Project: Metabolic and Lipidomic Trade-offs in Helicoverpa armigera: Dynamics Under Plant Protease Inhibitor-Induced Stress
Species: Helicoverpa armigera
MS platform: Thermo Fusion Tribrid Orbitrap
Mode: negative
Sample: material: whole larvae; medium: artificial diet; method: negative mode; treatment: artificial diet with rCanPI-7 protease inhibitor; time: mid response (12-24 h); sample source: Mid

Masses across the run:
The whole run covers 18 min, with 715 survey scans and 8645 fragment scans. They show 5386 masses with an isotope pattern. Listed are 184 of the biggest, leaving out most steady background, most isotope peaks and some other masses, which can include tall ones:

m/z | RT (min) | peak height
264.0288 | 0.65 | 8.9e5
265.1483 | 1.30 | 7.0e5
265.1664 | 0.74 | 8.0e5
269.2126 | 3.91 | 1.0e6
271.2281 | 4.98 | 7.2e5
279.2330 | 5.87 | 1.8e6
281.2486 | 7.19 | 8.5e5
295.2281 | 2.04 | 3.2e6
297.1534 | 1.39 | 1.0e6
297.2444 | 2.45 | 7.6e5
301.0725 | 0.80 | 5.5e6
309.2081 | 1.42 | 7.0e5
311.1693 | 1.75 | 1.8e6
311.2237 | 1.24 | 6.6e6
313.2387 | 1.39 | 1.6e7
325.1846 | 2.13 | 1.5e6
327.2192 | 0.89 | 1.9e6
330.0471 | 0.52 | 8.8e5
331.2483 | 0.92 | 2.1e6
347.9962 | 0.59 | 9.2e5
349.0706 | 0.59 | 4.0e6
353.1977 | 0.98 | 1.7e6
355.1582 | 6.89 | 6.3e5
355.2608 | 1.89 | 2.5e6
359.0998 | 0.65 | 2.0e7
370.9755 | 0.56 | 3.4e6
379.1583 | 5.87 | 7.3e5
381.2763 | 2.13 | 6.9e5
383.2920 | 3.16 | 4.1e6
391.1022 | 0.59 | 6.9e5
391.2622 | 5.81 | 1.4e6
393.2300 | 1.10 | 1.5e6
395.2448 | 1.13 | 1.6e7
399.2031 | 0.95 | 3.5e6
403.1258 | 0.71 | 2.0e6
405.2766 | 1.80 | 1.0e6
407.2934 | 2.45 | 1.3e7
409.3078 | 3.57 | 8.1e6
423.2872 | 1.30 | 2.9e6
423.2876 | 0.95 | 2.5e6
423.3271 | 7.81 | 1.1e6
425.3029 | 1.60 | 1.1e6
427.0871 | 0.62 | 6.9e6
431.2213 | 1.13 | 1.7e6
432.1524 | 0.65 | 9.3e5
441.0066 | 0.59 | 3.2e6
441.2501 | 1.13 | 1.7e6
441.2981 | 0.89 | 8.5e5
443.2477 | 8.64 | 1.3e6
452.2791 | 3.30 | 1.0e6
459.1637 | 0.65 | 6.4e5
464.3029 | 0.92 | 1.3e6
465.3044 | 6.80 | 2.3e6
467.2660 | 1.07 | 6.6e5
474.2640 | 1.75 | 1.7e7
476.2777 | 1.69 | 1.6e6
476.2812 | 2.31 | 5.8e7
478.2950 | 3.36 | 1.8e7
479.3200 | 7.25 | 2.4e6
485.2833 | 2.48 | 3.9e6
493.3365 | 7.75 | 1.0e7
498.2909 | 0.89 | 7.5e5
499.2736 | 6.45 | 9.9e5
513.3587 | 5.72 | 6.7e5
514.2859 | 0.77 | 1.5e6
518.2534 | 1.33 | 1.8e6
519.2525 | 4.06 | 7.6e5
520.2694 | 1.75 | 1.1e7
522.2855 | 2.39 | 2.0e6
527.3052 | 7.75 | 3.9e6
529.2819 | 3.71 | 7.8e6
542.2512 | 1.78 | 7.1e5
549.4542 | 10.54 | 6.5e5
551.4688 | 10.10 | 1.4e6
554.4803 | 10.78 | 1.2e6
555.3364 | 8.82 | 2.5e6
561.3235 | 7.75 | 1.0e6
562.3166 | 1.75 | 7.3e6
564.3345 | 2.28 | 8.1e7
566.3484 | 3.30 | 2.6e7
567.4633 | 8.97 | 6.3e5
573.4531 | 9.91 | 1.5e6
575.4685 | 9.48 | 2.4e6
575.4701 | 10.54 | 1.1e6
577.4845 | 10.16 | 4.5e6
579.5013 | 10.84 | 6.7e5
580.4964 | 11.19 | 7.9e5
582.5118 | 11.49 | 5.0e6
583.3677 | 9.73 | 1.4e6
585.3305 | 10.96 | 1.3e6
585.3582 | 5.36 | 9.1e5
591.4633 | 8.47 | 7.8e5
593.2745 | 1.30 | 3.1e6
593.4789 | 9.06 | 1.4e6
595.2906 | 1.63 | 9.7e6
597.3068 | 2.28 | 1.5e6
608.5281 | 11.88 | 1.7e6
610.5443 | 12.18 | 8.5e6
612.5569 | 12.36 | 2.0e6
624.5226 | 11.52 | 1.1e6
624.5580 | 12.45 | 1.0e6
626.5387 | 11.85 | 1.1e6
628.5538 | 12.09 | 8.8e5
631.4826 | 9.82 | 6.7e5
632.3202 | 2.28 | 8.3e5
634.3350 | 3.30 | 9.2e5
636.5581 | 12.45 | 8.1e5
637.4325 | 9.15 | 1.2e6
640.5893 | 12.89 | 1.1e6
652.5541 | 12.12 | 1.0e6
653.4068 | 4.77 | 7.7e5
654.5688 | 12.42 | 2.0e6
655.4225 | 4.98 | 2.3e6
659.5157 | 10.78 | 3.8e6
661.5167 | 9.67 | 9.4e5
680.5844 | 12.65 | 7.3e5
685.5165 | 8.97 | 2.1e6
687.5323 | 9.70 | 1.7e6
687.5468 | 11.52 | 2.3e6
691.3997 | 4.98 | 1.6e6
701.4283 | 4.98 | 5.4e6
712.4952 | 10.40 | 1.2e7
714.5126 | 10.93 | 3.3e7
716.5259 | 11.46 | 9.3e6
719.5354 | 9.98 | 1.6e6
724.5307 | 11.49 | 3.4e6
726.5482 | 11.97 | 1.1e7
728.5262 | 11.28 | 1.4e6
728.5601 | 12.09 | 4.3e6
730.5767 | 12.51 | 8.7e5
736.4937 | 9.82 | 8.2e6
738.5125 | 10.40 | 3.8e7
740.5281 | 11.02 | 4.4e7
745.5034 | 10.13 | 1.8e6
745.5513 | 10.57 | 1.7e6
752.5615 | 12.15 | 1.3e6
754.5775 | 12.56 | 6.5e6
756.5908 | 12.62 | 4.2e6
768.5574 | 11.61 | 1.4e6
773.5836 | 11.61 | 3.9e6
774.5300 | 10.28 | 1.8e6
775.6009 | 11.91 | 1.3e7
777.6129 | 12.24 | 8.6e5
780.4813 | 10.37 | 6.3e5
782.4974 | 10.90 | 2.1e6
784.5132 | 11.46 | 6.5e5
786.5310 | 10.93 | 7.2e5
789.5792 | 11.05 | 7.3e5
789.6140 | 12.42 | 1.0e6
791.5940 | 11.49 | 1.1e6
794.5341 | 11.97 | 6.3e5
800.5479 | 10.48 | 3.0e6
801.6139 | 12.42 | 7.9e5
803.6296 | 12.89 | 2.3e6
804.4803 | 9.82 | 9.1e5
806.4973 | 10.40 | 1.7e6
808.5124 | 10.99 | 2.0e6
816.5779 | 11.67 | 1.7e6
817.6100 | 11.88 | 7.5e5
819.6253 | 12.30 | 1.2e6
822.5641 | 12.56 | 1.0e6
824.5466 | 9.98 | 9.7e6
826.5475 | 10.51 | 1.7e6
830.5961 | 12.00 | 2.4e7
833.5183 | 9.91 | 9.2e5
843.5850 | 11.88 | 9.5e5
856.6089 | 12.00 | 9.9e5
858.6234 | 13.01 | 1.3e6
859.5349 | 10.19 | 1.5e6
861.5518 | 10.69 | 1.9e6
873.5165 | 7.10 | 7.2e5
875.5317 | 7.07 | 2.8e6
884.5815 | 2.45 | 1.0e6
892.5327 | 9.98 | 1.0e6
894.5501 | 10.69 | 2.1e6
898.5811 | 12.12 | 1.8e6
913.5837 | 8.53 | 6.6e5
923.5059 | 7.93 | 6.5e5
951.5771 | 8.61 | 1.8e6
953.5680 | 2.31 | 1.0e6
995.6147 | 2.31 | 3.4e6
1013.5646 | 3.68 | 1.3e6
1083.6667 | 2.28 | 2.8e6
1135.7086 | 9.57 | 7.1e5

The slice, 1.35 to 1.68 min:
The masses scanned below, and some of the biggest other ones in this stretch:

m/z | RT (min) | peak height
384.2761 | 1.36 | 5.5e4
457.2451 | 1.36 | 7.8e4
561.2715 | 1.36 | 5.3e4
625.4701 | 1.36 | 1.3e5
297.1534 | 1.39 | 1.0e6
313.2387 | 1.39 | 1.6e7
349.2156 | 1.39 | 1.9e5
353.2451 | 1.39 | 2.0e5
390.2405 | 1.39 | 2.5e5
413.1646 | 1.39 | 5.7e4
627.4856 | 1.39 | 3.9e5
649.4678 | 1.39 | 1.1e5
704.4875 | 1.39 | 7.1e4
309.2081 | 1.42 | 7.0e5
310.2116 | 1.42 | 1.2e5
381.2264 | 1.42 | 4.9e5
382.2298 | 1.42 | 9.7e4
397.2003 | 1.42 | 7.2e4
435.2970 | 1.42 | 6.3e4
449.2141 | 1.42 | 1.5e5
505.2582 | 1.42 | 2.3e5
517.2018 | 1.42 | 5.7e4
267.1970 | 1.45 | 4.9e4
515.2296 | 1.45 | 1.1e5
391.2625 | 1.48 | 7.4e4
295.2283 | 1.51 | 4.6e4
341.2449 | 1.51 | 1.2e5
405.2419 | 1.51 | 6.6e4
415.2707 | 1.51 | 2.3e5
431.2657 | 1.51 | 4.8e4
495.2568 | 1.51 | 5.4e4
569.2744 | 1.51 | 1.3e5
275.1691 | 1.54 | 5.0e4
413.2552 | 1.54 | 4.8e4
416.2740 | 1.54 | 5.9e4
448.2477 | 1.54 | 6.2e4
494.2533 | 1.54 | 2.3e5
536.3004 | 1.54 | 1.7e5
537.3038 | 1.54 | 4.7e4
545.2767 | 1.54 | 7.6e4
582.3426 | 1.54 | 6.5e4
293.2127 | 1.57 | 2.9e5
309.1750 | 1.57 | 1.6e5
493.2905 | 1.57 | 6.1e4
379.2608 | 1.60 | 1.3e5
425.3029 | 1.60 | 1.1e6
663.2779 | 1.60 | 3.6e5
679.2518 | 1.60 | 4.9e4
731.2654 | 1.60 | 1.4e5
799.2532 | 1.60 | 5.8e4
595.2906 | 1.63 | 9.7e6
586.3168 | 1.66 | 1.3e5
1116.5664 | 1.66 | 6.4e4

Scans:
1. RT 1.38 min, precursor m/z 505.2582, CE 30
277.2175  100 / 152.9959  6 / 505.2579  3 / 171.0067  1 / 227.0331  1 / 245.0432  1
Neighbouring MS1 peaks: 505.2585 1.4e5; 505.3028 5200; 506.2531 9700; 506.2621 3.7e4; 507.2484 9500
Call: Lipid: LPG 18:3 (C24H43O9P, [M-H]-). The chain is known only by its carbons and double bonds.
Annotated peaks: 505.2579 precursor; 277.2175 C18H29O2-; 152.9959 C3H6O5P-

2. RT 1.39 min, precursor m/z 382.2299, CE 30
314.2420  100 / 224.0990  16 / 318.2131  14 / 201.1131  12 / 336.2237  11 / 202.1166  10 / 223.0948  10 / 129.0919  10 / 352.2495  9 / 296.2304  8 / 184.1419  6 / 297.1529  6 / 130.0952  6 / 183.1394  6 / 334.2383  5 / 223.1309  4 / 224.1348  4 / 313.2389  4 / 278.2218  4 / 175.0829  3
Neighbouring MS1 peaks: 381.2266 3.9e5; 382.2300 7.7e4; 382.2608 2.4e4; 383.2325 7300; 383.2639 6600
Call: Losses from the precursor: CH2O2 to 336.2237, CH2O2 + H2O to 318.2131.

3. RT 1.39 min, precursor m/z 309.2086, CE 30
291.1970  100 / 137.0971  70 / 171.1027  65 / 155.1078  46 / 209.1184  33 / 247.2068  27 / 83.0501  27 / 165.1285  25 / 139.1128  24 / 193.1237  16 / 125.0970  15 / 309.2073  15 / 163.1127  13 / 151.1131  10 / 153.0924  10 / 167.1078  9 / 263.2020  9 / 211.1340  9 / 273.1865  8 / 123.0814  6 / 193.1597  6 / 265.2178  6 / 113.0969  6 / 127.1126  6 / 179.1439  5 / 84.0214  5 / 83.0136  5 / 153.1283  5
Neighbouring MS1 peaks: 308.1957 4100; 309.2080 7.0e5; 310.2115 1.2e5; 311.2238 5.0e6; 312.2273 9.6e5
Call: Composition C18H29O4-; not identified further. Estimated probability 1.00.
Annotated peaks: 309.2073 precursor; 291.1970 C18H27O3- (loss of H2O); 273.1865 C18H25O2- (loss of 2 H2O); 265.2178 C17H29O2- (loss of CO2); 263.2020 C17H27O2- (loss of CH2O2); 247.2068 C17H27O- (loss of CH2O3); 211.1340 C12H19O3- (loss of C6H10O); 209.1184 C12H17O3-; 193.1597 C13H21O-; 193.1237 C12H17O2-; 179.1439 C12H19O-; 171.1027 C9H15O3-; 167.1078 C10H15O2-; 165.1285 C11H17O-; 163.1127 C11H15O-; 155.1078 C9H15O2-; 153.1283 C10H17O-; 153.0924 C9H13O2-; 151.1131 C10H15O-; 139.1128 C9H15O-; 137.0971 C9H13O-; 127.1126 C8H15O-; 125.0970 C8H13O-; 123.0814 C8H11O-; 113.0969 C7H13O-; 83.0501 C5H7O-; 83.0136 C4H3O2-

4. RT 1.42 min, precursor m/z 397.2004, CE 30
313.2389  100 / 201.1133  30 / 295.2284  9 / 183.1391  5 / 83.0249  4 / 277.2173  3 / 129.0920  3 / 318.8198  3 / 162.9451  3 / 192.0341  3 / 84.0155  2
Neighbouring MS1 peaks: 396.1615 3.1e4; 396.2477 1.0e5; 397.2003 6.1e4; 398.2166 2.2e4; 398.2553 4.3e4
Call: Formula candidates: C18H34ClO7- 0.20.

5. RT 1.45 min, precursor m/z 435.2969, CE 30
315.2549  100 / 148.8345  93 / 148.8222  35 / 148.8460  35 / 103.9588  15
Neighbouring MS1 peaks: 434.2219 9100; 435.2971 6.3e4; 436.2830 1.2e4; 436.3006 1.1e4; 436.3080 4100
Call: Probably MG 18:0;O2, C21H42O6, as [M+HCOO]-. Much of the strong signal is not assigned to this ion.

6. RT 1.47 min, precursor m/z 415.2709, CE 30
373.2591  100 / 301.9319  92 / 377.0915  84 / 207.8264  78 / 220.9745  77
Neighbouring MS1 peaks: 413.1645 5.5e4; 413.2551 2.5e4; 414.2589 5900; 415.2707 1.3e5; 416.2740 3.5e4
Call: Best ion formula, uncertain: C22H39O7-. Much of the strong signal is not assigned to this ion.

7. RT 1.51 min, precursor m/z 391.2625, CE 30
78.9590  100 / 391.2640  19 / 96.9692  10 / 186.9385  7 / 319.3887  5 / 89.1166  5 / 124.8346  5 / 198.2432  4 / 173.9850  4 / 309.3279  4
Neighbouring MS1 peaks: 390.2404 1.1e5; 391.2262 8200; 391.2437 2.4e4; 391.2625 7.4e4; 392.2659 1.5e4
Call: Best ion formula, uncertain: C20H40O5P-. This scan alone may not settle the call. Estimated probability 0.79.
Annotated peaks: 391.2640 precursor; 96.9692 H2O4P-; 78.9590 O3P-

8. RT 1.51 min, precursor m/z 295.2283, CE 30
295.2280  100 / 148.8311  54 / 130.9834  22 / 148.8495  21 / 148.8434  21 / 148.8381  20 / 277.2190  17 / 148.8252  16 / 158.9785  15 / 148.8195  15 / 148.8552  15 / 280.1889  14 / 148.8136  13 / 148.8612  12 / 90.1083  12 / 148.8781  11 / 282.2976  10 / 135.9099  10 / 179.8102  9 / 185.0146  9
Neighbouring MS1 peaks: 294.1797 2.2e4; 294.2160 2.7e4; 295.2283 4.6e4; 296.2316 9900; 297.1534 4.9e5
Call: Composition C18H31O3-; not identified further. May be an in-source fragment. Much of the strong signal is not assigned to this ion.

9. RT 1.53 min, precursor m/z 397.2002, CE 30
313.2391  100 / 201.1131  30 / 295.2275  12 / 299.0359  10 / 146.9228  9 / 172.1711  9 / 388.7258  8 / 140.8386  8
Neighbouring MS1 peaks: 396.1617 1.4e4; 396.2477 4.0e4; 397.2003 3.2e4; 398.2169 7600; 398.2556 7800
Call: Formula candidates: C18H34ClO7- 0.12.

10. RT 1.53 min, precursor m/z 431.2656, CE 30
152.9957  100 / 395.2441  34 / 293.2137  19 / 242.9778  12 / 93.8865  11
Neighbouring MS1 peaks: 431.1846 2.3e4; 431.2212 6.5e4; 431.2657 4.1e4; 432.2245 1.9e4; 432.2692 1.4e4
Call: Best ion formula, uncertain: C22H39O8-. Another ion of the same compound would help confirm this. Much of the strong signal is not assigned to this ion. The spectrum may be mixed.

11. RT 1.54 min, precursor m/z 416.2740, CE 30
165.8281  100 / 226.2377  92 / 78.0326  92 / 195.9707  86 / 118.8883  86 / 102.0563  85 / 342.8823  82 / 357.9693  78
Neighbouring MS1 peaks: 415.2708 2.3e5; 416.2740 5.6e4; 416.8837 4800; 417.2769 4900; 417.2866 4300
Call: Best ion formula, uncertain: C22H39O7-. What was isolated is the M+1 isotope of that ion.

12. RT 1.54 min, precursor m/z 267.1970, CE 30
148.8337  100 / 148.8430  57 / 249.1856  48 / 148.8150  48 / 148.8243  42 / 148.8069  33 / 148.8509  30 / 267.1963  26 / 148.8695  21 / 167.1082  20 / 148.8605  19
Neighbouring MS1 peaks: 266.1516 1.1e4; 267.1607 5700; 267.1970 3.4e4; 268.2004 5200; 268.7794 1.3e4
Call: Best ion formula, uncertain: C16H27O3-. Another ion of the same compound would help confirm this. Much of the strong signal is not assigned to this ion.

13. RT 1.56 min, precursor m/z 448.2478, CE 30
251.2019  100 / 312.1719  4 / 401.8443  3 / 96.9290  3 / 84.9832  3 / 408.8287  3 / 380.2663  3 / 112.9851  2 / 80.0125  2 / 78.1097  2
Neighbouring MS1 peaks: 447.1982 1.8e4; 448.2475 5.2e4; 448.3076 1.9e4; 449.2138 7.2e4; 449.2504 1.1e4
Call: Probably LPE 16:2, C21H40NO7P, as [M-H]-. Estimated probability 0.71.
Annotated peaks: 251.2019 C16H27O2-

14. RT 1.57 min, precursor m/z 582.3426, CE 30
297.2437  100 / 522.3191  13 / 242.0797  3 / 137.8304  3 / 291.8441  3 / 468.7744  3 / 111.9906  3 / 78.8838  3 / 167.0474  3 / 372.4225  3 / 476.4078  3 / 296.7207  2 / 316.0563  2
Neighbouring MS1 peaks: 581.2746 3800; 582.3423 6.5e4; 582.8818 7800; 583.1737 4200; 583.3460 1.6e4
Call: Tentatively the lipid LPC 18:1;O (C26H52NO8P, [M+HCOO]-). Estimated probability 0.66.
Annotated peaks: 522.3191 C25H49NO8P- (loss of C2H4O2); 297.2437 C18H33O3-

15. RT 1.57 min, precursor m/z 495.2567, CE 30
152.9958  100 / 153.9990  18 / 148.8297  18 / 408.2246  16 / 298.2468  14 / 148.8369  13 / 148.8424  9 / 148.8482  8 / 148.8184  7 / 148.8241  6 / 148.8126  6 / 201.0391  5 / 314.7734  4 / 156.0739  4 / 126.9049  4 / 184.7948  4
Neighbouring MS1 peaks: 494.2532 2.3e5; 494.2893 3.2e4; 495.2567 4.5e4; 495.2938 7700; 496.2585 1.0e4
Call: Composition C22H41NO9P-; not identified further. What was isolated is the M+1 isotope of that ion. Estimated probability 0.98.

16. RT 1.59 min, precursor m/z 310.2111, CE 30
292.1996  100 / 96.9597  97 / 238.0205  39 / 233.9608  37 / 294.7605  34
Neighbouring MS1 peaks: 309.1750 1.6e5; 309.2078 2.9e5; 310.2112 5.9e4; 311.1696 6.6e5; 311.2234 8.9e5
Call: Composition C18H29O4-; not identified further. What was isolated is the M+1 isotope of that ion.

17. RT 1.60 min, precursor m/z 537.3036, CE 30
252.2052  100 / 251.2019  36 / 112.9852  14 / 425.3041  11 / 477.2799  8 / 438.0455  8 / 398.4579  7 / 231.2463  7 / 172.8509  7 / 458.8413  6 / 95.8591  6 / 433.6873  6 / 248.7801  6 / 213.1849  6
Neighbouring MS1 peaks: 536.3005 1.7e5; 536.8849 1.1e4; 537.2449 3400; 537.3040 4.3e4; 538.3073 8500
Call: Composition C25H47NO9P-; not identified further. What was isolated is the M+1 isotope of that ion.

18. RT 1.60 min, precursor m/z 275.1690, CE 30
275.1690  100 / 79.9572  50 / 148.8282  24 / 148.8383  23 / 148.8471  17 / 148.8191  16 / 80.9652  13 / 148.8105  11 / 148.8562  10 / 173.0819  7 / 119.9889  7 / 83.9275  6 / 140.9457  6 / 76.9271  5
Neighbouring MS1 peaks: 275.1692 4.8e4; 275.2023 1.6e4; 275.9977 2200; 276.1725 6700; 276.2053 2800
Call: Best ion formula, uncertain: C14H27O3S-.

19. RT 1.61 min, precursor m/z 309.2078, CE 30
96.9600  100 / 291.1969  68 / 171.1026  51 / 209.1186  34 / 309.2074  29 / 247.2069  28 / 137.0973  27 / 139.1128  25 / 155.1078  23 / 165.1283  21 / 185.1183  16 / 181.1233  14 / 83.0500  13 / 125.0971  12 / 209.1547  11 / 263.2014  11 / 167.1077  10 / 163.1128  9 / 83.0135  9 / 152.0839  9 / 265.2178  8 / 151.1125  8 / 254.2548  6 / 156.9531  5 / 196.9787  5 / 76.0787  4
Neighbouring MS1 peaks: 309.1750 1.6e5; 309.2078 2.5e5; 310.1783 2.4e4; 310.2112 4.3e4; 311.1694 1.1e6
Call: Composition C18H29O4-; not identified further. Estimated probability 1.00.
Annotated peaks: 309.2074 precursor; 291.1969 C18H27O3- (loss of H2O); 265.2178 C17H29O2- (loss of CO2); 263.2014 C17H27O2- (loss of CH2O2); 247.2069 C17H27O- (loss of CH2O3); 209.1547 C13H21O2-; 209.1186 C12H17O3-; 185.1183 C10H17O3-; 181.1233 C11H17O2-; 171.1026 C9H15O3-; 167.1077 C10H15O2-; 165.1283 C11H17O-; 163.1128 C11H15O-; 155.1078 C9H15O2-; 151.1125 C10H15O-; 139.1128 C9H15O-; 137.0973 C9H13O-; 125.0971 C8H13O-; 83.0500 C5H7O-; 83.0135 C4H3O2-

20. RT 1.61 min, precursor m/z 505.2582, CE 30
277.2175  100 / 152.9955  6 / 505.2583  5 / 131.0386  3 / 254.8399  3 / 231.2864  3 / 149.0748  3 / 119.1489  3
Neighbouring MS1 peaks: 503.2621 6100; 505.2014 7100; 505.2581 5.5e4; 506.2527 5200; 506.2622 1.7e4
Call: Probably LPG 18:3, C24H43O9P, as [M-H]-. Estimated probability 0.74.
Annotated peaks: 505.2583 precursor; 277.2175 C18H29O2-; 152.9955 C3H6O5P-

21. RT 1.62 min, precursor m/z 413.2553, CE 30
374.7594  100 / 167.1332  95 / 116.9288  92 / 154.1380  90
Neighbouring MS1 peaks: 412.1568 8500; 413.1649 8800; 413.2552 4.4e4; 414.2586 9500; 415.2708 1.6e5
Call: Best ion formula, uncertain: C22H37O7-. Much of the strong signal is not assigned to this ion.

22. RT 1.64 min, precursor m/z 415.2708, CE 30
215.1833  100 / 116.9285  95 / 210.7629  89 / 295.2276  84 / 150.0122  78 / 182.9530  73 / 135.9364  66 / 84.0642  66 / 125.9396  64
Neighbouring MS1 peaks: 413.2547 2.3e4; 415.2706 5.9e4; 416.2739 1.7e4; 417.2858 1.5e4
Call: Best ion formula, uncertain: C22H39O7-. This scan alone may not settle the call. Much of the strong signal is not assigned to this ion.

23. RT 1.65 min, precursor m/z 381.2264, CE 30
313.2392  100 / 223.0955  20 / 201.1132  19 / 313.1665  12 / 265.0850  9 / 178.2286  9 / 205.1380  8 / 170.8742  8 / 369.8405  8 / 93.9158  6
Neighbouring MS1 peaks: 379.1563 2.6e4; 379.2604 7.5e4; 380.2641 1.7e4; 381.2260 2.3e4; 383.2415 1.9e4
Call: Best ion formula, uncertain: C19H34NaO6-. Another ion of the same compound would help confirm this. Estimated probability 0.88.
Annotated peaks: 313.2392 C18H33O4- (loss of CHNaO2); 223.0955 C10H16NaO4-; 201.1132 C10H17O4-

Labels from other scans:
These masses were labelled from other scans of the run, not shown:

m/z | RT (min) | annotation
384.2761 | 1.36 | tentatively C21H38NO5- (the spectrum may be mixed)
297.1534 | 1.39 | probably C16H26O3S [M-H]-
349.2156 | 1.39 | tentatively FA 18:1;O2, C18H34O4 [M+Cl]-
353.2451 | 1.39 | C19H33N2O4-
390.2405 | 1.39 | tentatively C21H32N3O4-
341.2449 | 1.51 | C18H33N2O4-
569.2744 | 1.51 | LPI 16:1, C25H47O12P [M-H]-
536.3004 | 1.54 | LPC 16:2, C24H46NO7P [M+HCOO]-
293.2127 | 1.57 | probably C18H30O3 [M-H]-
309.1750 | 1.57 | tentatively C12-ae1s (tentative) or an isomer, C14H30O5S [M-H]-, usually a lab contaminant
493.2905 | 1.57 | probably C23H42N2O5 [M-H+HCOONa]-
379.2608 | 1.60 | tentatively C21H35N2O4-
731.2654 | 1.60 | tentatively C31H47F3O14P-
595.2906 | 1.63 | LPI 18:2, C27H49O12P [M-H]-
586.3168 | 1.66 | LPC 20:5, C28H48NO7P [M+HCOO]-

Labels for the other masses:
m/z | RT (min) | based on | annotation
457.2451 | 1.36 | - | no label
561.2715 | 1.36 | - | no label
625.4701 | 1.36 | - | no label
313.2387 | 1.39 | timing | probably [M-H]- of the molecule that gives 349.2156 (tentatively FA 18:1;O2)
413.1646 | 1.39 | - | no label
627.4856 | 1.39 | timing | probably [2M-H]- of the molecule that gives 349.2156 (tentatively FA 18:1;O2)
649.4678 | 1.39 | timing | probably [2M+Na-2H]- of the molecule that gives 349.2156 (tentatively FA 18:1;O2)
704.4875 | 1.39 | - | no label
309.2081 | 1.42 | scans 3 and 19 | C18H29O4-
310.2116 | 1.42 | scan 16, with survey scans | probably an isotope peak of 309.2081
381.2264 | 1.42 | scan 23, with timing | probably [M-H+HCOONa]- of the molecule that gives 349.2156 (tentatively FA 18:1;O2)
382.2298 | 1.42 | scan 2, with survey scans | probably an isotope peak of 381.2264
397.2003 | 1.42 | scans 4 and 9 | no label
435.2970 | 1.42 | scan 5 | likely MG 18:0;O2, C21H42O6 [M+HCOO]- (the spectrum may be mixed)
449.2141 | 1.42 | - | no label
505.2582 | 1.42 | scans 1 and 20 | LPG 18:3, C24H43O9P [M-H]-
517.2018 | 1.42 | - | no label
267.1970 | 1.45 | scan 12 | tentatively C16H27O3- (the spectrum may be mixed)
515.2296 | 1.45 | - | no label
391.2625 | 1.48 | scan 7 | tentatively C20H40O5P-
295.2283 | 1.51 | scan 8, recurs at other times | probably C18H31O3- (the spectrum may be mixed) (perhaps background, or a peak's tail)
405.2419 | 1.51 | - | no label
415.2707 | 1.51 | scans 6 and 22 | tentatively C22H39O7- (the spectrum may be mixed)
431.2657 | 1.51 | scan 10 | tentatively C22H39O8- (the spectrum may be mixed)
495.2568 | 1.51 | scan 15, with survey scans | probably an isotope peak of 494.2533
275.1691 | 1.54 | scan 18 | tentatively C14H27O3S-
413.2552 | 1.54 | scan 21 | tentatively C22H37O7- (the spectrum may be mixed)
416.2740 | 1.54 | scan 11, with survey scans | probably an isotope peak of 415.2707
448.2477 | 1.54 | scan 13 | likely LPE 16:2, C21H40NO7P [M-H]-
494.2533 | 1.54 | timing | probably [M+HCOO]- of the molecule that gives 448.2477 (likely LPE 16:2)
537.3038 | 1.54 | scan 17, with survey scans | probably an isotope peak of 536.3004
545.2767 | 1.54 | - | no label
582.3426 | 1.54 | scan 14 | tentatively LPC 18:1;O, C26H52NO8P [M+HCOO]-
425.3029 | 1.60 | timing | probably [M-H]- of the molecule that gives 493.2905 (C23H42N2O5)
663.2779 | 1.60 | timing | probably [M-H+HCOONa]- of the molecule that gives 595.2906 (LPI 18:2)
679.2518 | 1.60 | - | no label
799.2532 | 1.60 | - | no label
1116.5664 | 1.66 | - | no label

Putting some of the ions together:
- At 1.39 min, 5 masses probably come from one molecule, tentatively FA 18:1;O2 (C18H34O4): 349.2156 [M+Cl]-, 313.2387 [M-H]-, 381.2264 [M-H+HCOONa]-, 627.4856 [2M-H]- and 649.4678 [2M+Na-2H]-.
- At 1.54 min, 2 masses probably come from one molecule, likely LPE 16:2 (C21H40NO7P): 448.2477 [M-H]- and 494.2533 [M+HCOO]-.
- At 1.57 min, 2 masses probably come from one molecule, C23H42N2O5: 493.2905 [M-H+HCOONa]- and 425.3029 [M-H]-.
- At 1.63 min, 2 masses probably come from one molecule, LPI 18:2 (C27H49O12P): 595.2906 [M-H]- and 663.2779 [M-H+HCOONa]-.